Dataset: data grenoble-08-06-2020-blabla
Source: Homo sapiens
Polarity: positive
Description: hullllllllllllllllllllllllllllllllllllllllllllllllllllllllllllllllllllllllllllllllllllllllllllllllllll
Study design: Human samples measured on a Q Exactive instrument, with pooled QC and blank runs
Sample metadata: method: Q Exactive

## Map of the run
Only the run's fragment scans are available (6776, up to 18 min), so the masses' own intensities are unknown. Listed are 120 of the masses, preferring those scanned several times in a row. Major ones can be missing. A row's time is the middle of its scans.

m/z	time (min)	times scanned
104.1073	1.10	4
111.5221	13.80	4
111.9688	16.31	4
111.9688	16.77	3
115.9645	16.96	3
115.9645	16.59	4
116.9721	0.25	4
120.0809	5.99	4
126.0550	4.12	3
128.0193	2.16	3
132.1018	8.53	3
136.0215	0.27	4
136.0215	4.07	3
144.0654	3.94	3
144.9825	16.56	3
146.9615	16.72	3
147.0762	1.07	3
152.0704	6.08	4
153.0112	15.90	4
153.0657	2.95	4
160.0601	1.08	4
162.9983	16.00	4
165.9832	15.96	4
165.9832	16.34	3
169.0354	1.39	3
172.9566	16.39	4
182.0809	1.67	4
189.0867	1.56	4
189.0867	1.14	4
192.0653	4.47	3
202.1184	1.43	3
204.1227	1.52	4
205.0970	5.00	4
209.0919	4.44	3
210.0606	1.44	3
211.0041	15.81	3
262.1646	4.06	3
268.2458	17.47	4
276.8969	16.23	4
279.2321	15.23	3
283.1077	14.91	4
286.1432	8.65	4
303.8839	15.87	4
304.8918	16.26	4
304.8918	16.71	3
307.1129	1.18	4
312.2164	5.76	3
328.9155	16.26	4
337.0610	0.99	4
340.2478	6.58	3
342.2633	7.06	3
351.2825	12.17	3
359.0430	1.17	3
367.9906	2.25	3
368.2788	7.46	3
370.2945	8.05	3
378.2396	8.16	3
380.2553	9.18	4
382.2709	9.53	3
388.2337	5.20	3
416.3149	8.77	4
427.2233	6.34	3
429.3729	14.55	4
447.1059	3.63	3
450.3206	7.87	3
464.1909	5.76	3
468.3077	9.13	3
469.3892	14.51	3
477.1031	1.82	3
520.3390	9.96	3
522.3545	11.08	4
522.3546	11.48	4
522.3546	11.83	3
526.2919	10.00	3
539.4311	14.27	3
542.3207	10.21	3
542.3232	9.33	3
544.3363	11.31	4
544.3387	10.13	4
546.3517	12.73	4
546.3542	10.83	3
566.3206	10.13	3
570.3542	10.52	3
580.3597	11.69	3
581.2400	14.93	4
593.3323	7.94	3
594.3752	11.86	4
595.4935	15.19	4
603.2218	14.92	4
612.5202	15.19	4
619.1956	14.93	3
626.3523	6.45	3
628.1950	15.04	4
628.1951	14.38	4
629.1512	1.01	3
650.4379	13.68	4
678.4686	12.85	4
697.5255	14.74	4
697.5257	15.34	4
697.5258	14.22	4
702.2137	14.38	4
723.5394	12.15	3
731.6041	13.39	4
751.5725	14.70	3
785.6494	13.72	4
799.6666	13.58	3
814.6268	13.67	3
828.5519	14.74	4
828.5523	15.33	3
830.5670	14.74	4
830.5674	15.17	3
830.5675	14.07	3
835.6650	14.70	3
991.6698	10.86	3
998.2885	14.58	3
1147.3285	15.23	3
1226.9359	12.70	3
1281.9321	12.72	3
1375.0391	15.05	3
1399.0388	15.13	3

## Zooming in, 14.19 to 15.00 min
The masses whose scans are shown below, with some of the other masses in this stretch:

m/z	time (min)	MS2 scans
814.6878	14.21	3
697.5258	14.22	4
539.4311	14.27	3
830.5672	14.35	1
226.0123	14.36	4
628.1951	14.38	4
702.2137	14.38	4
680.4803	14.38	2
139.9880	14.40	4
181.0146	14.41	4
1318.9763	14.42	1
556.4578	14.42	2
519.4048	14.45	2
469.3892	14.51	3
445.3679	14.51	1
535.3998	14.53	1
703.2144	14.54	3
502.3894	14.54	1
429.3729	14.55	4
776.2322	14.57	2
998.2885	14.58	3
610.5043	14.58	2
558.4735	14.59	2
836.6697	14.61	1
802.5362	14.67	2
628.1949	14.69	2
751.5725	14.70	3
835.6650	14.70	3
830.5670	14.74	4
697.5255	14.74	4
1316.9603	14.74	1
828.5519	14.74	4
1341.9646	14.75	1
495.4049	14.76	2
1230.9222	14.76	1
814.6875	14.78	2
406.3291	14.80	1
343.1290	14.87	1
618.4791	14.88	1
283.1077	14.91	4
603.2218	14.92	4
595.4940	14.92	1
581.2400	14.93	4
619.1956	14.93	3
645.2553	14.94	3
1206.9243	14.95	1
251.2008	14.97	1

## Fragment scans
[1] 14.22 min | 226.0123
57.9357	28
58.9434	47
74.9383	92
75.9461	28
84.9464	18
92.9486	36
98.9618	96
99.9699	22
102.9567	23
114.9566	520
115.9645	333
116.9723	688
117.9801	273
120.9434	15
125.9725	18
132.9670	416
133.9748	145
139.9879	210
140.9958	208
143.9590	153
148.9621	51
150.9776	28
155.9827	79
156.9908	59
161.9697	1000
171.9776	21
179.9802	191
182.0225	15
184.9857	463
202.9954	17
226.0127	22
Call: Likely inorganic or metal-containing ion. Confidence 0.80.

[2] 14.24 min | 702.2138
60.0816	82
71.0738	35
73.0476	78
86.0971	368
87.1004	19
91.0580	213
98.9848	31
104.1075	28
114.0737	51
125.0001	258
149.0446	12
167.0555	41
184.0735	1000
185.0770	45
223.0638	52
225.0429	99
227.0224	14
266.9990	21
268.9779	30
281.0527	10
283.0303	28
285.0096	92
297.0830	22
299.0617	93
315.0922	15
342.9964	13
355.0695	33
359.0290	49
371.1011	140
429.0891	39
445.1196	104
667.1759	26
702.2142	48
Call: Likely siloxane background ion. A better scan would help confirm this. Confidence 0.93.

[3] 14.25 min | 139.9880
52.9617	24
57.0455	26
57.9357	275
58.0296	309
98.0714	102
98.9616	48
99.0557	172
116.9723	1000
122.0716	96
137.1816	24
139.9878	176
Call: Likely inorganic or metal-containing ion. A better scan would help confirm this. Confidence 0.58.

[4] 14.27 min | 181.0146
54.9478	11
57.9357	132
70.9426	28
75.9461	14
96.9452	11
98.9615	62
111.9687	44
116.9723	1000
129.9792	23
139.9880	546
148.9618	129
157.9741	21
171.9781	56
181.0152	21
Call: Likely inorganic or metal-containing ion. Confidence 0.80.

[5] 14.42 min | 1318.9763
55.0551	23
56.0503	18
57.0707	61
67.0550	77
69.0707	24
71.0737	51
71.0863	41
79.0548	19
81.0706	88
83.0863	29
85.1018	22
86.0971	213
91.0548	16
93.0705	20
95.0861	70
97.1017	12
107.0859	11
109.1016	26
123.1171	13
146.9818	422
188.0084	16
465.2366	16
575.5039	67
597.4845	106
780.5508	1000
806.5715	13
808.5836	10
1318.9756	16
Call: Small ions: 95.0861 C7H11+, 86.0971 C5H12N+, 81.0706 C6H9+. Formula: undetermined. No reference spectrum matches.

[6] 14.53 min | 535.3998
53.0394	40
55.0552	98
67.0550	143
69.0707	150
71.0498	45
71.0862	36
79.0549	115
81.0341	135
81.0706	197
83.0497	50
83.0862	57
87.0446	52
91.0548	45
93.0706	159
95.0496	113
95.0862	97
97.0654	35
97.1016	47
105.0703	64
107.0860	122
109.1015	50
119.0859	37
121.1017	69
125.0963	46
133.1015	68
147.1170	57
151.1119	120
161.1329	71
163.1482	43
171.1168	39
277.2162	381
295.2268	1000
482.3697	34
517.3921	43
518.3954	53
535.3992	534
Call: Tentative composition C32H55O6+. Confidence 0.74.
Peak assignments:
55.0552 C4H7+
67.0550 C5H7+
69.0707 C5H9+
71.0498 C4H7O+
79.0549 C6H7+
81.0341 C5H5O+
81.0706 C6H9+
83.0497 C5H7O+
83.0862 C6H11+
87.0446 C4H7O2+
91.0548 C7H7+
93.0706 C7H9+
95.0496 C6H7O+
95.0862 C7H11+
97.1016 C7H13+
105.0703 C8H9+
107.0860 C8H11+
109.1015 C8H13+
121.1017 C9H13+
125.0963 C8H13O+
133.1015 C10H13+
147.1170 C11H15+
151.1119 C10H15O+
161.1329 C12H17+
163.1482 C12H19+
277.2162 C18H29O2+
295.2268 C18H31O3+
535.3992 precursor

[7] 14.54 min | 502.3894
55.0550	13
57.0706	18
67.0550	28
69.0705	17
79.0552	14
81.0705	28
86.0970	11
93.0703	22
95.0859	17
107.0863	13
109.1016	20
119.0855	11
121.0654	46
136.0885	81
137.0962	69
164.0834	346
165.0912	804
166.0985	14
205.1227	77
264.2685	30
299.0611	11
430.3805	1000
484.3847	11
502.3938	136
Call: Small ions: 137.0962 C9H13O+. Ranked ion formulas (unconfirmed): C31H52NO4+ 0.47. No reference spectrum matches.

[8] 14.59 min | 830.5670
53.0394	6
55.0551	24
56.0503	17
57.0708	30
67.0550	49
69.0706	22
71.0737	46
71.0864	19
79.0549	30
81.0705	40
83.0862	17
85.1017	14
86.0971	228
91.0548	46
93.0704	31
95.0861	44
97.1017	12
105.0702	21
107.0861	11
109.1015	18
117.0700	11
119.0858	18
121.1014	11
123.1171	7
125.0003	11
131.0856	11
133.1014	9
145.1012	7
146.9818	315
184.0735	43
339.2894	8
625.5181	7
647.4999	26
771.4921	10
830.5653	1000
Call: Likely the lipid PC 38:5 (C46H82NO8P, [M+Na]+). Confidence 0.82.
Peak assignments:
55.0551 C4H7+
56.0503 C3H6N+
57.0708 C4H9+
67.0550 C5H7+
69.0706 C5H9+
71.0864 C5H11+
79.0549 C6H7+
81.0705 C6H9+
83.0862 C6H11+
85.1017 C6H13+
86.0971 C5H12N+
91.0548 C7H7+
93.0704 C7H9+
95.0861 C7H11+
105.0702 C8H9+
109.1015 C8H13+
119.0858 C9H11+
146.9818 C2H5NaO4P+
830.5653 precursor

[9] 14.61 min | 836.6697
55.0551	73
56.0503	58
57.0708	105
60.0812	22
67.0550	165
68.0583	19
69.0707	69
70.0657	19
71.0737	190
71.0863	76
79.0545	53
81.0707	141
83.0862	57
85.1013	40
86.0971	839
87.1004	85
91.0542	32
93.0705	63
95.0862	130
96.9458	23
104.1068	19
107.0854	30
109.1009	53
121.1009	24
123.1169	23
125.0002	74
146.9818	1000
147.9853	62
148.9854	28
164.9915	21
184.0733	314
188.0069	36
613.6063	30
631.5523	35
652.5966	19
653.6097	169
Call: Tentatively the lipid SM 42:2;O2 (C47H93N2O6P, [M+Na]+). What was isolated is the M+1 isotope of that ion. Confidence 0.58.

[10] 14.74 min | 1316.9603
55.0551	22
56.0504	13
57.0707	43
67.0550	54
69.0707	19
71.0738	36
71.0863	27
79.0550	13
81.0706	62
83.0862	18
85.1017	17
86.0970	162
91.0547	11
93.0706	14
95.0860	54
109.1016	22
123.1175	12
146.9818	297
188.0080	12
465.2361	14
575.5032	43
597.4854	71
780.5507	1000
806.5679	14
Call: Small ions: 95.0860 C7H11+, 86.0970 C5H12N+, 81.0706 C6H9+. Possible markers: 86.0970 (leucine or isoleucine immonium). Formula: undetermined. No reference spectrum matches.

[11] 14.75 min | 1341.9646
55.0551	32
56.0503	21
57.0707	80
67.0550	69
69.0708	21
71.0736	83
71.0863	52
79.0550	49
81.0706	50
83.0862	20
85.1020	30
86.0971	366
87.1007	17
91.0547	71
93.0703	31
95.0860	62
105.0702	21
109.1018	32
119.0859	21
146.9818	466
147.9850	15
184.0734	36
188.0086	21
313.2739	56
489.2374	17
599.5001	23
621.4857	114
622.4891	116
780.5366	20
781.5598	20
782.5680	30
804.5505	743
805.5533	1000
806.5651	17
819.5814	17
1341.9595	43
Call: Small ions: 95.0860 C7H11+, 91.0547 C7H7+, 86.0971 C5H12N+, 81.0706 C6H9+. Formula: undetermined. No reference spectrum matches.

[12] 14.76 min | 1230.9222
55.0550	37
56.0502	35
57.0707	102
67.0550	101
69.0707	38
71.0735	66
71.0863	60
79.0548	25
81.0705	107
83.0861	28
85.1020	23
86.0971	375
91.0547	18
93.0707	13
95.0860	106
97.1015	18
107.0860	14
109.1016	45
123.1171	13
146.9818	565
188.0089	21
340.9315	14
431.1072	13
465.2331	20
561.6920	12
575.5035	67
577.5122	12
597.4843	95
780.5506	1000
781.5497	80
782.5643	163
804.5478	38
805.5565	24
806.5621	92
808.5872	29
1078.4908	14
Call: Small ions: 95.0860 C7H11+, 86.0971 C5H12N+, 81.0705 C6H9+. Possible markers: 86.0971 (leucine or isoleucine immonium). Formula: undetermined. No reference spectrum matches.

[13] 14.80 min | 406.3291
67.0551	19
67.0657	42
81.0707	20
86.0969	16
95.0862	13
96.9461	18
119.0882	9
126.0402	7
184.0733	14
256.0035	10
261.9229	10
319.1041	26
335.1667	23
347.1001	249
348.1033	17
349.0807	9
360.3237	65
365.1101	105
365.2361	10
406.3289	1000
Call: Small ions: 95.0862 C7H11+, 86.0969 C5H12N+. Formula: undetermined. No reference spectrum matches.

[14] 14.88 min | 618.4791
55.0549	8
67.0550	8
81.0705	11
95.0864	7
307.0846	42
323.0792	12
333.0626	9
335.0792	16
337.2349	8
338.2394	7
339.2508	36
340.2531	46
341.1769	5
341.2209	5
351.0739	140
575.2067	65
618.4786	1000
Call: Small ions: 81.0705 C6H9+, 55.0549 C4H7+. Formula: undetermined. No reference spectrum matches.

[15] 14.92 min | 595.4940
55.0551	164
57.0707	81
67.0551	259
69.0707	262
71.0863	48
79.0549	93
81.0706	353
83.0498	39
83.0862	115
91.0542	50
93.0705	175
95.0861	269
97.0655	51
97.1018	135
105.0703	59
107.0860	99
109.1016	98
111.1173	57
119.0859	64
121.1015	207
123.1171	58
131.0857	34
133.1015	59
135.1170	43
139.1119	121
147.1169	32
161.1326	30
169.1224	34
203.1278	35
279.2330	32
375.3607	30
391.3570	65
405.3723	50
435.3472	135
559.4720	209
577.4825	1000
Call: C36H67O6+; most likely C36H66O6 as [M+H]+. No structure assigned. Confidence 0.87.
Peak assignments:
55.0551 C4H7+
57.0707 C4H9+
67.0551 C5H7+
69.0707 C5H9+
71.0863 C5H11+
79.0549 C6H7+
81.0706 C6H9+
83.0862 C6H11+
91.0542 C7H7+
93.0705 C7H9+
95.0861 C7H11+
97.0655 C6H9O+
97.1018 C7H13+
105.0703 C8H9+
107.0860 C8H11+
109.1016 C8H13+
111.1173 C8H15+
119.0859 C9H11+
121.1015 C9H13+
123.1171 C9H15+
133.1015 C10H13+
135.1170 C10H15+
139.1119 C9H15O+
391.3570 C26H47O2+
405.3723 C27H49O2+ (C9H18O4 lost)
435.3472 C27H47O4+ (C9H20O2 lost)
559.4720 C36H63O4+ (2 H2O lost)
577.4825 C36H65O5+ (H2O lost)

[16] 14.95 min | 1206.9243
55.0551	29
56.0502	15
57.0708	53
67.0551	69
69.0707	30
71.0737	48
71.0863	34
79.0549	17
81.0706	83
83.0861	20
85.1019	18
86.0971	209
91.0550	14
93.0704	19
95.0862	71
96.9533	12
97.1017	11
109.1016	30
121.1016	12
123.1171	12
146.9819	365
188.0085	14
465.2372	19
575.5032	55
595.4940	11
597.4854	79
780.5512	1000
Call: Small ions: 95.0862 C7H11+, 86.0971 C5H12N+, 81.0706 C6H9+. Possible markers: 86.0971 (leucine or isoleucine immonium). Formula: undetermined. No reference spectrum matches.

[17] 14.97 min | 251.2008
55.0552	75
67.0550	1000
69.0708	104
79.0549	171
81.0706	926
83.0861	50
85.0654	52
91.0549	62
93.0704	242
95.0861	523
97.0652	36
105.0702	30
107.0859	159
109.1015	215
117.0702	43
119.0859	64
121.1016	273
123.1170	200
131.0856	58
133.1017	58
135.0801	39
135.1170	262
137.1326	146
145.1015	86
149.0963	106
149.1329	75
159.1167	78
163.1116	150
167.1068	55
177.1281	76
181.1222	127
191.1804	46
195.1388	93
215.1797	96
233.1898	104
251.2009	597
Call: Composition C16H27O2+; not identified further. Confidence 1.00. Likely class: Fatty Acyls.
Peak assignments:
55.0552 C4H7+ (C12H20O2 lost)
67.0550 C5H7+ (C11H20O2 lost)
69.0708 C5H9+ (C11H18O2 lost)
79.0549 C6H7+ (C10H20O2 lost)
81.0706 C6H9+ (C10H18O2 lost)
83.0861 C6H11+ (C10H16O2 lost)
85.0654 C5H9O+ (C11H18O lost)
91.0549 C7H7+ (C9H20O2 lost)
93.0704 C7H9+ (C9H18O2 lost)
95.0861 C7H11+ (C9H16O2 lost)
107.0859 C8H11+ (C8H16O2 lost)
109.1015 C8H13+ (C8H14O2 lost)
117.0702 C9H9+
119.0859 C9H11+ (C7H16O2 lost)
121.1016 C9H13+ (C7H14O2 lost)
123.1170 C9H15+ (C7H12O2 lost)
131.0856 C10H11+
133.1017 C10H13+ (C6H14O2 lost)
135.1170 C10H15+ (C6H12O2 lost)
137.1326 C10H17+ (C6H10O2 lost)
149.0963 C10H13O+ (C6H14O lost)
149.1329 C11H17+ (C5H10O2 lost)
163.1116 C11H15O+ (C5H12O lost)
167.1068 C10H15O2+ (C6H12 lost)
177.1281 C12H17O+ (C4H10O lost)
181.1222 C11H17O2+ (C5H10 lost)
191.1804 C14H23+ (C2H4O2 lost)
195.1388 C12H19O2+ (C4H8 lost)
215.1797 C16H23+ (2 H2O lost)
233.1898 C16H25O+ (H2O lost)
251.2009 precursor

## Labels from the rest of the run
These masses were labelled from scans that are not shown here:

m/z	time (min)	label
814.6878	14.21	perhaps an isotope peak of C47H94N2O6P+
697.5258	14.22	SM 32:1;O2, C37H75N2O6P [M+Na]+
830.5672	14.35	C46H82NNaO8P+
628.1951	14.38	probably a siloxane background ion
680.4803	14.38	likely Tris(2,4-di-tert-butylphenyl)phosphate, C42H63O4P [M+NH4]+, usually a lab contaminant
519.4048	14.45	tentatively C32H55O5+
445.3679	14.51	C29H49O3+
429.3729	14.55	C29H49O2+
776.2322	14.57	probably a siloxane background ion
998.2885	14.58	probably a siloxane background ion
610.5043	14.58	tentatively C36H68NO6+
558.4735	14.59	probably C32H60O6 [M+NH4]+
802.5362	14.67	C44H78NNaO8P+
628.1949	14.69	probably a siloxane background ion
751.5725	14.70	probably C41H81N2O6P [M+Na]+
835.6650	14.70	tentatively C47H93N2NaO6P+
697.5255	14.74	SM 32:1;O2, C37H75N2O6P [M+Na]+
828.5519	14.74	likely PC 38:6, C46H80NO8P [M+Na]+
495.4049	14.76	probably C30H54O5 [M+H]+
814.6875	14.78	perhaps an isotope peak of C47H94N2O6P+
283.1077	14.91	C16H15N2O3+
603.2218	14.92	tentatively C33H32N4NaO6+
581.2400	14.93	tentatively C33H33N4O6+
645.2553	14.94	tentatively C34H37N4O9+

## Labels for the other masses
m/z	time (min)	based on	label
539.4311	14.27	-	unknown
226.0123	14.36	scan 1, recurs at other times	probably an inorganic or metal-containing ion (perhaps background, or a peak's tail)
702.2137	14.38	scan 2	probably a siloxane background ion
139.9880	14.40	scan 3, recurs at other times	probably an inorganic or metal-containing ion (perhaps background, or a peak's tail)
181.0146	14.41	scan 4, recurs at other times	probably an inorganic or metal-containing ion (perhaps background, or a peak's tail)
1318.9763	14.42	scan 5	unknown
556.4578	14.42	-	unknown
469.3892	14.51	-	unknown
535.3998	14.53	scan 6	tentatively C32H55O6+
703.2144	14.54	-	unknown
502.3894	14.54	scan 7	unknown
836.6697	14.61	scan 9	perhaps an isotope peak of C47H93N2NaO6P+
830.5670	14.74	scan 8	likely PC 38:5, C46H82NO8P [M+Na]+
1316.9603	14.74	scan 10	unknown
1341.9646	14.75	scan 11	unknown
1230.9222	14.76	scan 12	unknown
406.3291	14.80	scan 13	unknown
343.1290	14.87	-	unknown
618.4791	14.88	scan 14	unknown
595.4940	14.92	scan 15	probably C36H66O6 [M+H]+
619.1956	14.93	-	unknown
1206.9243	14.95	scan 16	unknown
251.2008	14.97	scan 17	C16H27O2+